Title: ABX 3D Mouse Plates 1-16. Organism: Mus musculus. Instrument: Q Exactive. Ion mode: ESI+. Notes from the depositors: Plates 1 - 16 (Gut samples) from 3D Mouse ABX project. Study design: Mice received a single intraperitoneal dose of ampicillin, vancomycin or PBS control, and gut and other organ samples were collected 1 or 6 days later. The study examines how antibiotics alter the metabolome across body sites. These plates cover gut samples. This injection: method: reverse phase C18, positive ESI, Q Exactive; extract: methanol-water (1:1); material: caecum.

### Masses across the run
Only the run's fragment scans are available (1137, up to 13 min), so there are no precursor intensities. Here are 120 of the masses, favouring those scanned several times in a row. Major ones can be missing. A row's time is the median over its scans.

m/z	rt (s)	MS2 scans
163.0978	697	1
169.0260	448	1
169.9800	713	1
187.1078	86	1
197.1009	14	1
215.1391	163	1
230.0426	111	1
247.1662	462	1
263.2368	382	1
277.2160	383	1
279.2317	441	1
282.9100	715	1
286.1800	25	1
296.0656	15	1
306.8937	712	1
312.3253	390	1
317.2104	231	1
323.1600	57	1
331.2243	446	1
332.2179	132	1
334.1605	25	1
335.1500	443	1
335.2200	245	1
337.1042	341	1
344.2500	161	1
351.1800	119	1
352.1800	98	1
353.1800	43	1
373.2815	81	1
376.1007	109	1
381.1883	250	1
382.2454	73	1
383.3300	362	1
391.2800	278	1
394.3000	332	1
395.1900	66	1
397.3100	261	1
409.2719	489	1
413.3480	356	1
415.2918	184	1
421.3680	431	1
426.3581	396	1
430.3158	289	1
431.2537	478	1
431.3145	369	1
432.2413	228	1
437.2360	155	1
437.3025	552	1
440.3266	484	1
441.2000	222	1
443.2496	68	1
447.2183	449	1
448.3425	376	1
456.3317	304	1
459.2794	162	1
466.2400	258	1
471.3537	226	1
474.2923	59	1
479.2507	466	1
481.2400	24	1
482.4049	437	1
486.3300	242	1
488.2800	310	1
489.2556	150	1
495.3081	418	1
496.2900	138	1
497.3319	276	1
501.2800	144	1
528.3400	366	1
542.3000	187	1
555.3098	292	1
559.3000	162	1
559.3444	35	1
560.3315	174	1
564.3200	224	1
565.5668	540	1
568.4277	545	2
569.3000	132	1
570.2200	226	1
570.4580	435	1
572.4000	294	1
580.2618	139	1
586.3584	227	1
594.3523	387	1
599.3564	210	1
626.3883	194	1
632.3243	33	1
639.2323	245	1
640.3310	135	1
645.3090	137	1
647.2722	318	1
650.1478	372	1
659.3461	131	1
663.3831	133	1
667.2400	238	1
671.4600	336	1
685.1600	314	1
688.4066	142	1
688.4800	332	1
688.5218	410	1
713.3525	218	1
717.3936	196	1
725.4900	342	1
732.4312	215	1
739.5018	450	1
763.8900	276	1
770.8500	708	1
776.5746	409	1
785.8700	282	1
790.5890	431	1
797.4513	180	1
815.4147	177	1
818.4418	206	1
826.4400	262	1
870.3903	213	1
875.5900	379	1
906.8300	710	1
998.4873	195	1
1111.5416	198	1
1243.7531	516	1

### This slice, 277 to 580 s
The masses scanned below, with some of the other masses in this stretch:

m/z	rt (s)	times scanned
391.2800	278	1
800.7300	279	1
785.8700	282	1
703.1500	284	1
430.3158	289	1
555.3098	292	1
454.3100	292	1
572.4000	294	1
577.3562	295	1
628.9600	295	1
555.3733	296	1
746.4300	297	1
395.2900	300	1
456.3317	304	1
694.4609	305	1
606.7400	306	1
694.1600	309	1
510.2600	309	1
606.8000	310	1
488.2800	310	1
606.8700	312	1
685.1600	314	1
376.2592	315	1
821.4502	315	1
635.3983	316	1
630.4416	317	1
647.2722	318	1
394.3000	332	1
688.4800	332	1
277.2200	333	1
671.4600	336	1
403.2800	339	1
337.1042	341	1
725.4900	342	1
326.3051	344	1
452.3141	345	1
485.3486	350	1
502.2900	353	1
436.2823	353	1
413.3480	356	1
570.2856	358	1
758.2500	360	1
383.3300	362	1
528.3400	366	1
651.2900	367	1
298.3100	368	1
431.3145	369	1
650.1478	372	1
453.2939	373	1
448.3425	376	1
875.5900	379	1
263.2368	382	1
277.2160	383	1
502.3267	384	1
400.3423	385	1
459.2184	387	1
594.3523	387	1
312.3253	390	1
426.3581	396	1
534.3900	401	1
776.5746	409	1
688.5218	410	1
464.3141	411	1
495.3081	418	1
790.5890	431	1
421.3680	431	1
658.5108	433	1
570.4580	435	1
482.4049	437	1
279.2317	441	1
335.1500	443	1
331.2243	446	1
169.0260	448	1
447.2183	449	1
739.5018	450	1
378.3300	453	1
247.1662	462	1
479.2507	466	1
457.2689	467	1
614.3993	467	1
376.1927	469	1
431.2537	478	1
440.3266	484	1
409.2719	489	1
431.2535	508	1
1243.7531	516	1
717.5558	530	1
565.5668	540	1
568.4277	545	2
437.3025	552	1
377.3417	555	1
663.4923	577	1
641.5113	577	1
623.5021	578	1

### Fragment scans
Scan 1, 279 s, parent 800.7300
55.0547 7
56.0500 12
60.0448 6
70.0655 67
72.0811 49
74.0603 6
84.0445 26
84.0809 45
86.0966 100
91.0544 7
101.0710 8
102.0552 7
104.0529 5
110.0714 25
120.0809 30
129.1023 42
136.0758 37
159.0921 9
Fragments with one fitting formula: 159.0921 C10H11N2+, 136.0758 C8H10NO+, 120.0809 C8H10N+, 110.0714 C5H8N3+, 102.0552 C4H8NO2+, 101.0710 C4H9N2O+, 91.0544 C7H7+, 86.0966 C5H12N+, 84.0809 C5H10N+, 84.0445 C4H6NO+, 74.0603 C3H8NO+, 72.0811 C4H10N+, 70.0655 C4H8N+, 60.0448 C2H6NO+, 56.0500 C3H6N+, 55.0547 C4H7+. No confident formula. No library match.

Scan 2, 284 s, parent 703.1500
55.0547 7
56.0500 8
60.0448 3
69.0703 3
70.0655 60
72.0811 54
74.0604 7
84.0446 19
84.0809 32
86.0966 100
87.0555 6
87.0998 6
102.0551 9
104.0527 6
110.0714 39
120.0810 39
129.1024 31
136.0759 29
Fragments with one fitting formula: 136.0759 C8H10NO+, 120.0810 C8H10N+, 110.0714 C5H8N3+, 102.0551 C4H8NO2+, 87.0555 C3H7N2O+, 86.0966 C5H12N+, 84.0809 C5H10N+, 84.0446 C4H6NO+, 74.0604 C3H8NO+, 72.0811 C4H10N+, 70.0655 C4H8N+, 56.0500 C3H6N+, 55.0547 C4H7+. No confident formula. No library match.

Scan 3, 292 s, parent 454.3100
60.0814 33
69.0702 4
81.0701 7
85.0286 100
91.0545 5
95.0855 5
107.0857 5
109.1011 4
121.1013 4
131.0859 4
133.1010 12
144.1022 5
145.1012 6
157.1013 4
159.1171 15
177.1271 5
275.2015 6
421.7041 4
Fragments with one fitting formula: 159.1171 C12H15+, 145.1012 C11H13+, 144.1022 C7H14NO2+, 133.1010 C10H13+, 85.0286 C4H5O2+, 81.0701 C6H9+, 60.0814 C3H10N+. Ranked ion formulas (unconfirmed): C24H44N3O3S+, score 0.38. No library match.

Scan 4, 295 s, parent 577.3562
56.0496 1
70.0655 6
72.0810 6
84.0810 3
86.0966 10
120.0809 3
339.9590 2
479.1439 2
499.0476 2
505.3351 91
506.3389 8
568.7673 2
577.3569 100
Fragments with one fitting formula: 86.0966 C5H12N+, 72.0810 C4H10N+, 70.0655 C4H8N+. No confident formula. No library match.

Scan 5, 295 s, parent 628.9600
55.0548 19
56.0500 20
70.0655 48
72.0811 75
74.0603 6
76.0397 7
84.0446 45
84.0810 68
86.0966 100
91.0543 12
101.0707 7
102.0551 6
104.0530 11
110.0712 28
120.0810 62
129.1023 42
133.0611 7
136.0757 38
Fragments with one fitting formula: 120.0810 C8H10N+, 110.0712 C5H8N3+, 102.0551 C4H8NO2+, 101.0707 C4H9N2O+, 91.0543 C7H7+, 86.0966 C5H12N+, 84.0810 C5H10N+, 84.0446 C4H6NO+, 76.0397 C2H6NO2+, 74.0603 C3H8NO+, 72.0811 C4H10N+, 70.0655 C4H8N+, 56.0500 C3H6N+, 55.0548 C4H7+. No confident formula. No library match.

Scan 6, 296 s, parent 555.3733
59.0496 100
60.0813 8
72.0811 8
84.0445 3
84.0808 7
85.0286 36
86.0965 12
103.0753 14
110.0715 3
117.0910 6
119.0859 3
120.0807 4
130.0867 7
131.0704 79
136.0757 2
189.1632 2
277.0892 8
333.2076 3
Fragments with one fitting formula: 131.0704 C6H11O3+, 130.0867 C6H12NO2+, 86.0965 C5H12N+, 85.0286 C4H5O2+, 84.0808 C5H10N+, 72.0811 C4H10N+, 60.0813 C3H10N+, 59.0496 C3H7O+. No confident formula. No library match.

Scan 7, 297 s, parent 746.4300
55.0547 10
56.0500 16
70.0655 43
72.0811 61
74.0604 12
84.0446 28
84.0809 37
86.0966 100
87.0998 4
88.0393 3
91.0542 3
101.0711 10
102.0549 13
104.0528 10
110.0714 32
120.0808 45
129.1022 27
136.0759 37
Fragments with one fitting formula: 136.0759 C8H10NO+, 120.0808 C8H10N+, 110.0714 C5H8N3+, 102.0549 C4H8NO2+, 101.0711 C4H9N2O+, 86.0966 C5H12N+, 84.0809 C5H10N+, 84.0446 C4H6NO+, 74.0604 C3H8NO+, 72.0811 C4H10N+, 70.0655 C4H8N+, 56.0500 C3H6N+, 55.0547 C4H7+. No confident formula. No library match.

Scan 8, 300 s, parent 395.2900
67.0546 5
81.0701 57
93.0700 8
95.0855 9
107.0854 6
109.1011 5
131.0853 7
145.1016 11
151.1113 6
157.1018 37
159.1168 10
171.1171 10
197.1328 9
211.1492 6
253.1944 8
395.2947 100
Fragments with one fitting formula: 171.1171 C13H15+, 159.1168 C12H15+, 157.1018 C12H13+, 145.1016 C11H13+, 131.0853 C10H11+, 109.1011 C8H13+, 107.0854 C8H11+, 95.0855 C7H11+, 93.0700 C7H9+, 81.0701 C6H9+, 67.0546 C5H7+. No confident formula. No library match.

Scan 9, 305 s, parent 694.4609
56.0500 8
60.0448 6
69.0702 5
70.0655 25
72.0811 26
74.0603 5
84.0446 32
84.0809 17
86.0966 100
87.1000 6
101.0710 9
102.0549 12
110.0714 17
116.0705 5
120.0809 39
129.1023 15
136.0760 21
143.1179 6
Fragments with one fitting formula: 136.0760 C8H10NO+, 120.0809 C8H10N+, 116.0705 C5H10NO2+, 110.0714 C5H8N3+, 102.0549 C4H8NO2+, 101.0710 C4H9N2O+, 86.0966 C5H12N+, 84.0809 C5H10N+, 84.0446 C4H6NO+, 74.0603 C3H8NO+, 72.0811 C4H10N+, 70.0655 C4H8N+, 60.0448 C2H6NO+, 56.0500 C3H6N+. No confident formula. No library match.

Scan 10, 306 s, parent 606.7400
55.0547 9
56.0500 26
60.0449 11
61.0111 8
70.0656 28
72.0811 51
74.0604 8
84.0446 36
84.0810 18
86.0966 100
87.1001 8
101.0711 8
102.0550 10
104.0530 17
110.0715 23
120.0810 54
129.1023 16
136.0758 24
Fragments with one fitting formula: 120.0810 C8H10N+, 102.0550 C4H8NO2+, 101.0711 C4H9N2O+, 86.0966 C5H12N+, 84.0810 C5H10N+, 84.0446 C4H6NO+, 74.0604 C3H8NO+, 72.0811 C4H10N+, 70.0656 C4H8N+, 60.0449 C2H6NO+, 56.0500 C3H6N+, 55.0547 C4H7+. No confident formula. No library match.

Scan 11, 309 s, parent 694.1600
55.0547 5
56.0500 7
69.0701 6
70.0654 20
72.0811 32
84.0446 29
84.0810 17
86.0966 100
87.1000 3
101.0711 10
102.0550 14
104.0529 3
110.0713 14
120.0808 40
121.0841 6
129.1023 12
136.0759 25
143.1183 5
Tentative composition C25H37KNO19+. Another ion of the same compound would help confirm this. (p = 0.73).
Fragment ions:
  55.0547 C4H7+
  56.0500 C3H6N+
  69.0701 C5H9+
  70.0654 C4H8N+
  72.0811 C4H10N+
  84.0446 C4H6NO+
  84.0810 C5H10N+
  86.0966 C5H12N+
  102.0550 C4H8NO2+
  120.0808 C8H10N+
  136.0759 C8H10NO+

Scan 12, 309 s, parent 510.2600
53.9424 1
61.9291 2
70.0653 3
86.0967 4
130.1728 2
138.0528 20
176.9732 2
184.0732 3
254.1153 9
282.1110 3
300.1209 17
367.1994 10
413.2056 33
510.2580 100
Ion C26H37N3NaO6+, likely [M+Na]+ of C26H37N3O6; structure open. (p = 0.78).
Fragment ions:
  70.0653 C4H8N+
  86.0967 C5H12N+
  138.0528 C5H9NNaO2+
  254.1153 C14H17NNaO2+
  282.1110 C15H17NNaO3+
  367.1994 C20H28N2NaO3+
  510.2580 C26H37N3NaO6+ (precursor)

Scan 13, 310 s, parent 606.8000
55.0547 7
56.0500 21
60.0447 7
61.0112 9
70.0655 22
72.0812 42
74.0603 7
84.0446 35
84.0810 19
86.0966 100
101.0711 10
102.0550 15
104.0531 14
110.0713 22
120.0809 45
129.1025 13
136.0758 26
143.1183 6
Fragments with one fitting formula: 143.1183 C7H15N2O+, 136.0758 C8H10NO+, 120.0809 C8H10N+, 110.0713 C5H8N3+, 102.0550 C4H8NO2+, 101.0711 C4H9N2O+, 86.0966 C5H12N+, 84.0810 C5H10N+, 84.0446 C4H6NO+, 74.0603 C3H8NO+, 72.0812 C4H10N+, 70.0655 C4H8N+, 60.0447 C2H6NO+, 56.0500 C3H6N+, 55.0547 C4H7+. No confident formula. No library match.

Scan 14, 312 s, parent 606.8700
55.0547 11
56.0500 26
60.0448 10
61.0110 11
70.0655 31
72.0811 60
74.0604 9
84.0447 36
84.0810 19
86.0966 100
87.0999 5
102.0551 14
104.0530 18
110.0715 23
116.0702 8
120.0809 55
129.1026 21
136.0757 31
Fragments with one fitting formula: 120.0809 C8H10N+, 116.0702 C5H10NO2+, 102.0551 C4H8NO2+, 86.0966 C5H12N+, 84.0810 C5H10N+, 84.0447 C4H6NO+, 74.0604 C3H8NO+, 72.0811 C4H10N+, 70.0655 C4H8N+, 60.0448 C2H6NO+, 56.0500 C3H6N+, 55.0547 C4H7+. No confident formula. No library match.

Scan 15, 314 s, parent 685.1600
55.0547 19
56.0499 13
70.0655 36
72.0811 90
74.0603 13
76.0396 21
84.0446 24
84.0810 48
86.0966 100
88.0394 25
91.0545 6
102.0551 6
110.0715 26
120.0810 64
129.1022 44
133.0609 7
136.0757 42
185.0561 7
Fragments with one fitting formula: 120.0810 C8H10N+, 102.0551 C4H8NO2+, 91.0545 C7H7+, 88.0394 C3H6NO2+, 86.0966 C5H12N+, 84.0810 C5H10N+, 84.0446 C4H6NO+, 76.0396 C2H6NO2+, 74.0603 C3H8NO+, 72.0811 C4H10N+, 70.0655 C4H8N+, 56.0499 C3H6N+, 55.0547 C4H7+. Ranked ion formulas (unconfirmed): C23H34N4O18P+, score 0.13. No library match.

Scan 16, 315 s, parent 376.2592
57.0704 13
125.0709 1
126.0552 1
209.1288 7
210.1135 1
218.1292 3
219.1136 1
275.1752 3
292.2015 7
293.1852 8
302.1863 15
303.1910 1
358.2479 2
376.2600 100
[M+H]+ of C21H33N3O3, probably CC(C)(C)C(=O)Nc1cc(NC(=O)C(C)(C)C)cc(NC(=O)C(C)(C)C)c1. (p = 0.75). Likely class: Benzene and substituted derivatives.
Ranked candidates for C21H33N3O3 [M+H]+:
  CC(C)(C)C(=O)Nc1cc(NC(=O)C(C)(C)C)cc(NC(=O)C(C)(C)C)c1 (0.75)
  something else (0.25)
Fragment ions:
  57.0704 C4H9+ (*C(C)(C)C)
  209.1288 C11H17N2O2+
  210.1135 C11H16NO3+
  218.1292 C12H16N3O+
  219.1136 C12H15N2O2+
  275.1752 C16H23N2O2+ (*c1cc(NC(=O)C(C)(C)C)cc(NC(=O)C(C)(C)C)c1)
  292.2015 C16H26N3O2+ (*Nc1cc(NC(=O)C(C)(C)C)cc(NC(=O)C(C)(C)C)c1)
  293.1852 C16H25N2O3+
  302.1863 C17H24N3O2+
  358.2479 C21H32N3O2+
  376.2600 C21H34N3O3+ (precursor)

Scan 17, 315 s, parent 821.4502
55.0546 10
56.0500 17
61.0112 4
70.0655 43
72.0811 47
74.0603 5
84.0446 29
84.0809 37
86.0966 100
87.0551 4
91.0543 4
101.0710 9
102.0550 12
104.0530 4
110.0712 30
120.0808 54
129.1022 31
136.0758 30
Fragments with one fitting formula: 136.0758 C8H10NO+, 120.0808 C8H10N+, 110.0712 C5H8N3+, 102.0550 C4H8NO2+, 101.0710 C4H9N2O+, 86.0966 C5H12N+, 84.0809 C5H10N+, 84.0446 C4H6NO+, 74.0603 C3H8NO+, 72.0811 C4H10N+, 70.0655 C4H8N+, 56.0500 C3H6N+, 55.0546 C4H7+. No confident formula. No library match.

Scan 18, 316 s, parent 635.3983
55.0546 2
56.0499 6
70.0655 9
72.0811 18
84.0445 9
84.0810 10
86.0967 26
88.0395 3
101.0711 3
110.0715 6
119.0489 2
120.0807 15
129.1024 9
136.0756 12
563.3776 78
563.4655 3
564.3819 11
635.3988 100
Fragments with one fitting formula: 120.0807 C8H10N+, 86.0967 C5H12N+, 84.0810 C5H10N+, 84.0445 C4H6NO+, 72.0811 C4H10N+, 70.0655 C4H8N+, 56.0499 C3H6N+. No confident formula. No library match.

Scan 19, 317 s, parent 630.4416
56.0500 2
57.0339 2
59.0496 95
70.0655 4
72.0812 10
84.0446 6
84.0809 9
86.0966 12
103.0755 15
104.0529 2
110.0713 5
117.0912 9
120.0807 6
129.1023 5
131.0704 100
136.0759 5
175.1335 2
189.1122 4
Tentative composition C30H64NO12+. (p = 0.57).
Ranked candidates for C30H60O12 [M+NH4]+:
  CC(O)COC(C)COC(C)COC(C)COC(C)COC(C)COC(C)COC(C)COC(C)COC(C)C(=O)O (in silico) (0.07)
  CC(O)COC(C)COC(C)COC(C)COC(C)COC(C)COC(C)COC(C)COC(C)COCCC(=O)O (0.04)
  something else (0.89)
Fragment ions:
  59.0496 C3H7O+
  103.0755 C5H11O2+
  117.0912 C6H13O2+
  131.0704 C6H11O3+
  189.1122 C9H17O4+

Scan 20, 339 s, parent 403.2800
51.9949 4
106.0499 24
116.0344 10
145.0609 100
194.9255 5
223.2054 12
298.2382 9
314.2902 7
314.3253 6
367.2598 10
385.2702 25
Ion C20H39N2O6+, likely [M+H]+ of C20H38N2O6; structure open. (p = 0.96). Likely class: Carboxylic acids and derivatives.
Ranked candidates for C20H38N2O6 [M+H]+:
  CC(C)CCCCCCCCCC(O)CC(=O)NCC(=O)NC(CO)C(=O)O (in silico) (0.12)
  CCCCCCCCCCCCC(O)CC(=O)NCC(=O)NC(CO)C(=O)O (in silico) (0.06)
  something else (0.82)
Fragment ions:
  106.0499 C3H8NO3+
  116.0344 C4H6NO3+
  145.0609 C5H9N2O3+
  223.2054 C15H27O+
  298.2382 C17H32NO3+
  367.2598 C20H35N2O4+
  385.2702 C20H37N2O5+

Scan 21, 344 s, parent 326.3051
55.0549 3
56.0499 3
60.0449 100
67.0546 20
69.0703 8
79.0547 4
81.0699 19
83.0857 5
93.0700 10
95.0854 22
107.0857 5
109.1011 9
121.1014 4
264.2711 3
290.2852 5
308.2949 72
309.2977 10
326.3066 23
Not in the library, but it fragments like NAE 18:0 (CCCCCCCCCCCCCCCCCC(=O)NCCO) offset by -2.0157 = -H2. So [M+H]+ of C20H39NO2. The scaffold is a hypothesis.
Fragment ions:
  55.0549 C4H7+
  60.0449 C2H6NO+
  67.0546 C5H7+
  69.0703 C5H9+
  79.0547 C6H7+
  81.0699 C6H9+
  83.0857 C6H11+
  93.0700 C7H9+
  95.0854 C7H11+
  308.2949 C20H38NO+
  326.3066 C20H40NO2+ (precursor)

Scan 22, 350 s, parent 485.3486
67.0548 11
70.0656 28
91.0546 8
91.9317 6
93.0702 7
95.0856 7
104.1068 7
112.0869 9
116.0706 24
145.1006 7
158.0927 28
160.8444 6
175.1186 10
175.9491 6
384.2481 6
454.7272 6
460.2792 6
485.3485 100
Composition C28H45N4O3+; not identified further. (p = 0.97).
Fragment ions:
  67.0548 C5H7+
  70.0656 C4H8N+
  91.0546 C7H7+
  93.0702 C7H9+
  95.0856 C7H11+
  104.1068 C5H14NO+
  112.0869 C5H10N3+
  116.0706 C5H10NO2+
  145.1006 C11H13+
  158.0927 C6H12N3O2+
  175.1186 C6H15N4O2+
  485.3485 C28H45N4O3+ (precursor)

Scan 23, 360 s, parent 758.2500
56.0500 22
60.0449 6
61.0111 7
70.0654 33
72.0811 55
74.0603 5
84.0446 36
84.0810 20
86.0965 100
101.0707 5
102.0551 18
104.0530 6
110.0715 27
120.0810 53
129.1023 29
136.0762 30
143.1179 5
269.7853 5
Formula only (level 4): ion C25H48N3O21S+; adduct uncertain.
Fragment ions:
  56.0500 C3H6N+
  60.0449 C2H6NO+
  61.0111 C2H5S+
  70.0654 C4H8N+
  72.0811 C4H10N+
  74.0603 C3H8NO+
  84.0446 C4H6NO+
  84.0810 C5H10N+
  86.0965 C5H12N+
  101.0707 C4H9N2O+
  102.0551 C4H8NO2+
  104.0530 C4H10NS+
  110.0715 C5H8N3+
  120.0810 C8H10N+
  136.0762 C8H10NO+
  143.1179 C7H15N2O+

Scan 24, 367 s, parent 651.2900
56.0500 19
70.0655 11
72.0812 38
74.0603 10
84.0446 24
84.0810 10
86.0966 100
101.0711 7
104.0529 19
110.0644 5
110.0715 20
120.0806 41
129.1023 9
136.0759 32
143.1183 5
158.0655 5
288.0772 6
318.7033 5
Fragments with one fitting formula: 143.1183 C7H15N2O+, 136.0759 C8H10NO+, 120.0806 C8H10N+, 101.0711 C4H9N2O+, 86.0966 C5H12N+, 84.0810 C5H10N+, 84.0446 C4H6NO+, 74.0603 C3H8NO+, 72.0812 C4H10N+, 70.0655 C4H8N+, 56.0500 C3H6N+. No confident formula. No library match.

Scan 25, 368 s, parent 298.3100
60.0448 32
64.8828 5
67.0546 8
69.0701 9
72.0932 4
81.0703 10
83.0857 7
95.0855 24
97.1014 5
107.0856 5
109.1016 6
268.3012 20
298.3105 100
Composition C19H40NO+; not identified further. (p = 1.00).
Fragment ions:
  60.0448 C2H6NO+
  67.0546 C5H7+
  69.0701 C5H9+
  81.0703 C6H9+
  83.0857 C6H11+
  95.0855 C7H11+
  97.1014 C7H13+
  107.0856 C8H11+
  109.1016 C8H13+
  268.3012 C18H38N+
  298.3105 C19H40NO+ (precursor)

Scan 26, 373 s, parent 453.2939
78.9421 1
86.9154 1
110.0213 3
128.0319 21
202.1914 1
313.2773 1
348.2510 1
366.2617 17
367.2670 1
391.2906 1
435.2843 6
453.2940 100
Ion C22H42N2NaO6+, likely [M+Na]+ of C22H42N2O6; structure open. (p = 0.99).
Ranked candidates for C22H42N2O6 [M+Na]+:
  N-3-hydroxy-13-methyl-hexadecanoyl glycyl-serine, CC(C)CCCCCCCCCCCC(O)CC(=O)NCC(=O)NC(CO)C(=O)O (0.44)
  CCCCCCCCCCCCCCC(O)CC(=O)NCC(=O)NC(CO)C(=O)O (in silico) (0.05)
  something else (0.51)
Fragment ions:
  110.0213 C3H5NNaO2+
  128.0319 C3H7NNaO3+
  366.2617 C19H37NNaO4+
  435.2843 C22H40N2NaO5+
  453.2940 C22H42N2NaO6+ (precursor)

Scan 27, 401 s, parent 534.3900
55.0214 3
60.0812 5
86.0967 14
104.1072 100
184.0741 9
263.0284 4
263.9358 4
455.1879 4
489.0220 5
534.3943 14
Composition C28H57NO6P+; not identified further. (p = 0.99).
Fragment ions:
  60.0812 C3H10N+
  86.0967 C5H12N+
  104.1072 C5H14NO+
  184.0741 C5H15NO4P+
  534.3943 C28H57NO6P+ (precursor)

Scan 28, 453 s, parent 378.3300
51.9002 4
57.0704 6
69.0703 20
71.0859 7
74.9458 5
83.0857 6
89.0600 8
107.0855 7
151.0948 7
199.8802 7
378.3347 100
Fragments with one fitting formula: 107.0855 C8H11+, 89.0600 C4H9O2+, 83.0857 C6H11+, 71.0859 C5H11+, 69.0703 C5H9+, 57.0704 C4H9+. No confident formula. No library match.

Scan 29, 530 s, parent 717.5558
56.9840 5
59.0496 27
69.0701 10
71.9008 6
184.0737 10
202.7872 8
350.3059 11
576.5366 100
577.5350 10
Losses from the precursor: C2H8NO4P to 576.5366. Fragments with one fitting formula: 69.0701 C5H9+, 59.0496 C3H7O+. Ranked ion formulas (unconfirmed): C39H78N2O7P+, score 0.15. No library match.

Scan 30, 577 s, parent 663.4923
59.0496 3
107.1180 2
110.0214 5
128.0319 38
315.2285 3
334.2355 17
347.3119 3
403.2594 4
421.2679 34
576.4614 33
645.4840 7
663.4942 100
Tentatively Topostin D (D640), CCCCCCCCCCCCCC(CC(=O)NCC(=O)NC(CO)C(=O)O)OC(=O)CCCCCCCCCCCC(C)C or a related isomer (C36H68N2O7, [M+Na]+). (p = 0.52).
Fragment ions:
  59.0496 C3H7O+
  110.0214 C3H5NNaO2+
  128.0319 C3H7NNaO3+
  334.2355 C18H33NNaO3+
  421.2679 C21H38N2NaO5+
  645.4840 C36H66N2NaO6+
  663.4942 C36H68N2NaO7+ (precursor)

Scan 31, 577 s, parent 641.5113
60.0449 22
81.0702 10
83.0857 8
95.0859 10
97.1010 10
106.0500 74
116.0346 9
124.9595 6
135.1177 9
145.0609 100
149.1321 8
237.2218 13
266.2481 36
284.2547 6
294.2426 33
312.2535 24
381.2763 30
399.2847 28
Elutes with scan 30, and the two masses fit one molecule, C36H68N2O7, as [M+Na]+ there and [M+H]+ here. The ion is then C36H69N2O7+.
Ranked candidates for C36H68N2O7 [M+H]+:
  CC(C)CCCCCCCCCCCC(=O)OC(CCCCCCCCCCC(C)C)CC(=O)NCC(=O)NC(CO)C(=O)O (0.10)
  Topostin D (D640), CCCCCCCCCCCCCC(CC(=O)NCC(=O)NC(CO)C(=O)O)OC(=O)CCCCCCCCCCCC(C)C (0.08)
  something else (0.82)
Fragment ions:
  60.0449 C2H6NO+
  81.0702 C6H9+
  83.0857 C6H11+
  95.0859 C7H11+
  97.1010 C7H13+
  106.0500 C3H8NO3+
  116.0346 C4H6NO3+
  135.1177 C10H15+
  145.0609 C5H9N2O3+
  149.1321 C11H17+
  237.2218 C16H29O+
  266.2481 C17H32NO+
  294.2426 C18H32NO2+
  312.2535 C18H34NO3+
  381.2763 C21H37N2O4+
  399.2847 C21H39N2O5+

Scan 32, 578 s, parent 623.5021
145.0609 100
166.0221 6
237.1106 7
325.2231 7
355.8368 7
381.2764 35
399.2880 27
Tentative composition C36H67N2O6+. Another ion of the same compound would help confirm this. (p = 0.57).
Fragment ions:
  145.0609 C5H9N2O3+
  381.2764 C21H37N2O4+

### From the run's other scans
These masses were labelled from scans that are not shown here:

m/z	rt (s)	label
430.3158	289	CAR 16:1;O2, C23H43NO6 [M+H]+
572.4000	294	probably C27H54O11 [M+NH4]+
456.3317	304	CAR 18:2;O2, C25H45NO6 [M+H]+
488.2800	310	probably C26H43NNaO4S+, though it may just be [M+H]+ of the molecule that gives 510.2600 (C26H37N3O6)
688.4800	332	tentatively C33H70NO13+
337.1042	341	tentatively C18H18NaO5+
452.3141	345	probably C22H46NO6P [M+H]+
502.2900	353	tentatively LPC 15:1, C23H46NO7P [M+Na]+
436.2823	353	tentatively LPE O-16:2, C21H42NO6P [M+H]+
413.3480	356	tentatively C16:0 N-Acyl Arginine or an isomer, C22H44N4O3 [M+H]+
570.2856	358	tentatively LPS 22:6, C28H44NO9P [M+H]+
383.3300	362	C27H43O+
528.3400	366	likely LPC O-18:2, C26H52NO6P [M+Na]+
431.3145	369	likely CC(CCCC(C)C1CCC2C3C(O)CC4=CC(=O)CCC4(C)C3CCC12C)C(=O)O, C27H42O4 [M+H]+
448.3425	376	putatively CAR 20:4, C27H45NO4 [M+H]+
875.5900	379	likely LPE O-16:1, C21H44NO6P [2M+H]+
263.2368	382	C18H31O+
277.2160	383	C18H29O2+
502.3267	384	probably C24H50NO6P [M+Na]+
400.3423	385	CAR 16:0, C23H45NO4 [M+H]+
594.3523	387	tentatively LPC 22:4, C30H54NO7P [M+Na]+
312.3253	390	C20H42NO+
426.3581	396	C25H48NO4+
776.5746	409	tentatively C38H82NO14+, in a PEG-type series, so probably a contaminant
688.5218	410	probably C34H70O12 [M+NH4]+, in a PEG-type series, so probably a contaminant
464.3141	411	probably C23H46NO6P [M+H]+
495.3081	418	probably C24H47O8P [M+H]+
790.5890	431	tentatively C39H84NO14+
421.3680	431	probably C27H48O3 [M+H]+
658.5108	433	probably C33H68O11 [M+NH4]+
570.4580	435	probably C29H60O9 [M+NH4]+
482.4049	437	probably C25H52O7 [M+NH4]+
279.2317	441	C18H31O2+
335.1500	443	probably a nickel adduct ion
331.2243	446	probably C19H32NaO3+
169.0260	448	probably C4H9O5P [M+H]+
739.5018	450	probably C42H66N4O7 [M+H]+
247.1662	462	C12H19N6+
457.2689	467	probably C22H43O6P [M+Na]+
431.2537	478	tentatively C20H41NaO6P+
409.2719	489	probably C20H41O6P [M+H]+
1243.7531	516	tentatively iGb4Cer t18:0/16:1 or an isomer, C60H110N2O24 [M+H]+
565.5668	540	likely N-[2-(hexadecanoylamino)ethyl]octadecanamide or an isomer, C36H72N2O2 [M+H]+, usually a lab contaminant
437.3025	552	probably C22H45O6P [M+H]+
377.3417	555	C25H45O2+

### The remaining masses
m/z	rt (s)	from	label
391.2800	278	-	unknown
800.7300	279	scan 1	unknown
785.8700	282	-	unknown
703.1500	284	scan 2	unknown
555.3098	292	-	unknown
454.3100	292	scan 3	unknown
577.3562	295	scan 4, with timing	probably [M+Na]+ of the molecule that gives 572.4000 (C27H54O11)
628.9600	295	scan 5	unknown
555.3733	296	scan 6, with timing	probably [M+H]+ of the molecule that gives 572.4000 (C27H54O11)
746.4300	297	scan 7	unknown
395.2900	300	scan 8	unknown
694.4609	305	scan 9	unknown
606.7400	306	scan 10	unknown
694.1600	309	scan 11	tentatively C25H37KNO19+
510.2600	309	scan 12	probably C26H37N3O6 [M+Na]+
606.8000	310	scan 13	unknown
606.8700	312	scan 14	unknown
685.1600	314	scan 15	unknown
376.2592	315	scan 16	likely CC(C)(C)C(=O)Nc1cc(NC(=O)C(C)(C)C)cc(NC(=O)C(C)(C)C)c1, C21H33N3O3 [M+H]+, usually a lab contaminant
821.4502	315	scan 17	unknown
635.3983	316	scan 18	unknown
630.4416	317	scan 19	tentatively C30H64NO12+
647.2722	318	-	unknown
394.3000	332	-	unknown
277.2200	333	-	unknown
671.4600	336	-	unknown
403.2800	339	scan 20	probably C20H38N2O6 [M+H]+
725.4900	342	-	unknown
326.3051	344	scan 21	probably C20H39NO2 [M+H]+
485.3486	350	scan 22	C28H45N4O3+
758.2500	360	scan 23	C25H48N3O21S+
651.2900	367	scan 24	unknown
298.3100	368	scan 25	C19H40NO+
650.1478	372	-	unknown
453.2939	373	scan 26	probably C22H42N2O6 [M+Na]+
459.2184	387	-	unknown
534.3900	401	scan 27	C28H57NO6P+
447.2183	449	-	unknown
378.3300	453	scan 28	unknown
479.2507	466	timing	probably [M+2Na-H]+ of the molecule that gives 457.2689 (C22H43O6P)
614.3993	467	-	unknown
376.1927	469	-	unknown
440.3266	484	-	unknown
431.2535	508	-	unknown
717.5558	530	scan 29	unknown
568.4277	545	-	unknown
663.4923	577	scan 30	tentatively Topostin D (D640) or an isomer, C36H68N2O7 [M+Na]+
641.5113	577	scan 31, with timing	probably [M+H]+ of the molecule that gives 663.4923 (tentatively Topostin D (D640) or an isomer)
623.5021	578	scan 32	tentatively C36H67N2O6+

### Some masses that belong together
- At 294 s, 3 masses probably come from one molecule, C27H54O11: 572.4000 [M+NH4]+, 555.3733 [M+H]+ and 577.3562 [M+Na]+.
- At 467 s, 2 masses probably come from one molecule, C22H43O6P: 457.2689 [M+Na]+ and 479.2507 [M+2Na-H]+.
- At 577 s, 2 masses probably come from one molecule, tentatively Topostin D (D640) or an isomer (C36H68N2O7): 663.4923 [M+Na]+ and 641.5113 [M+H]+.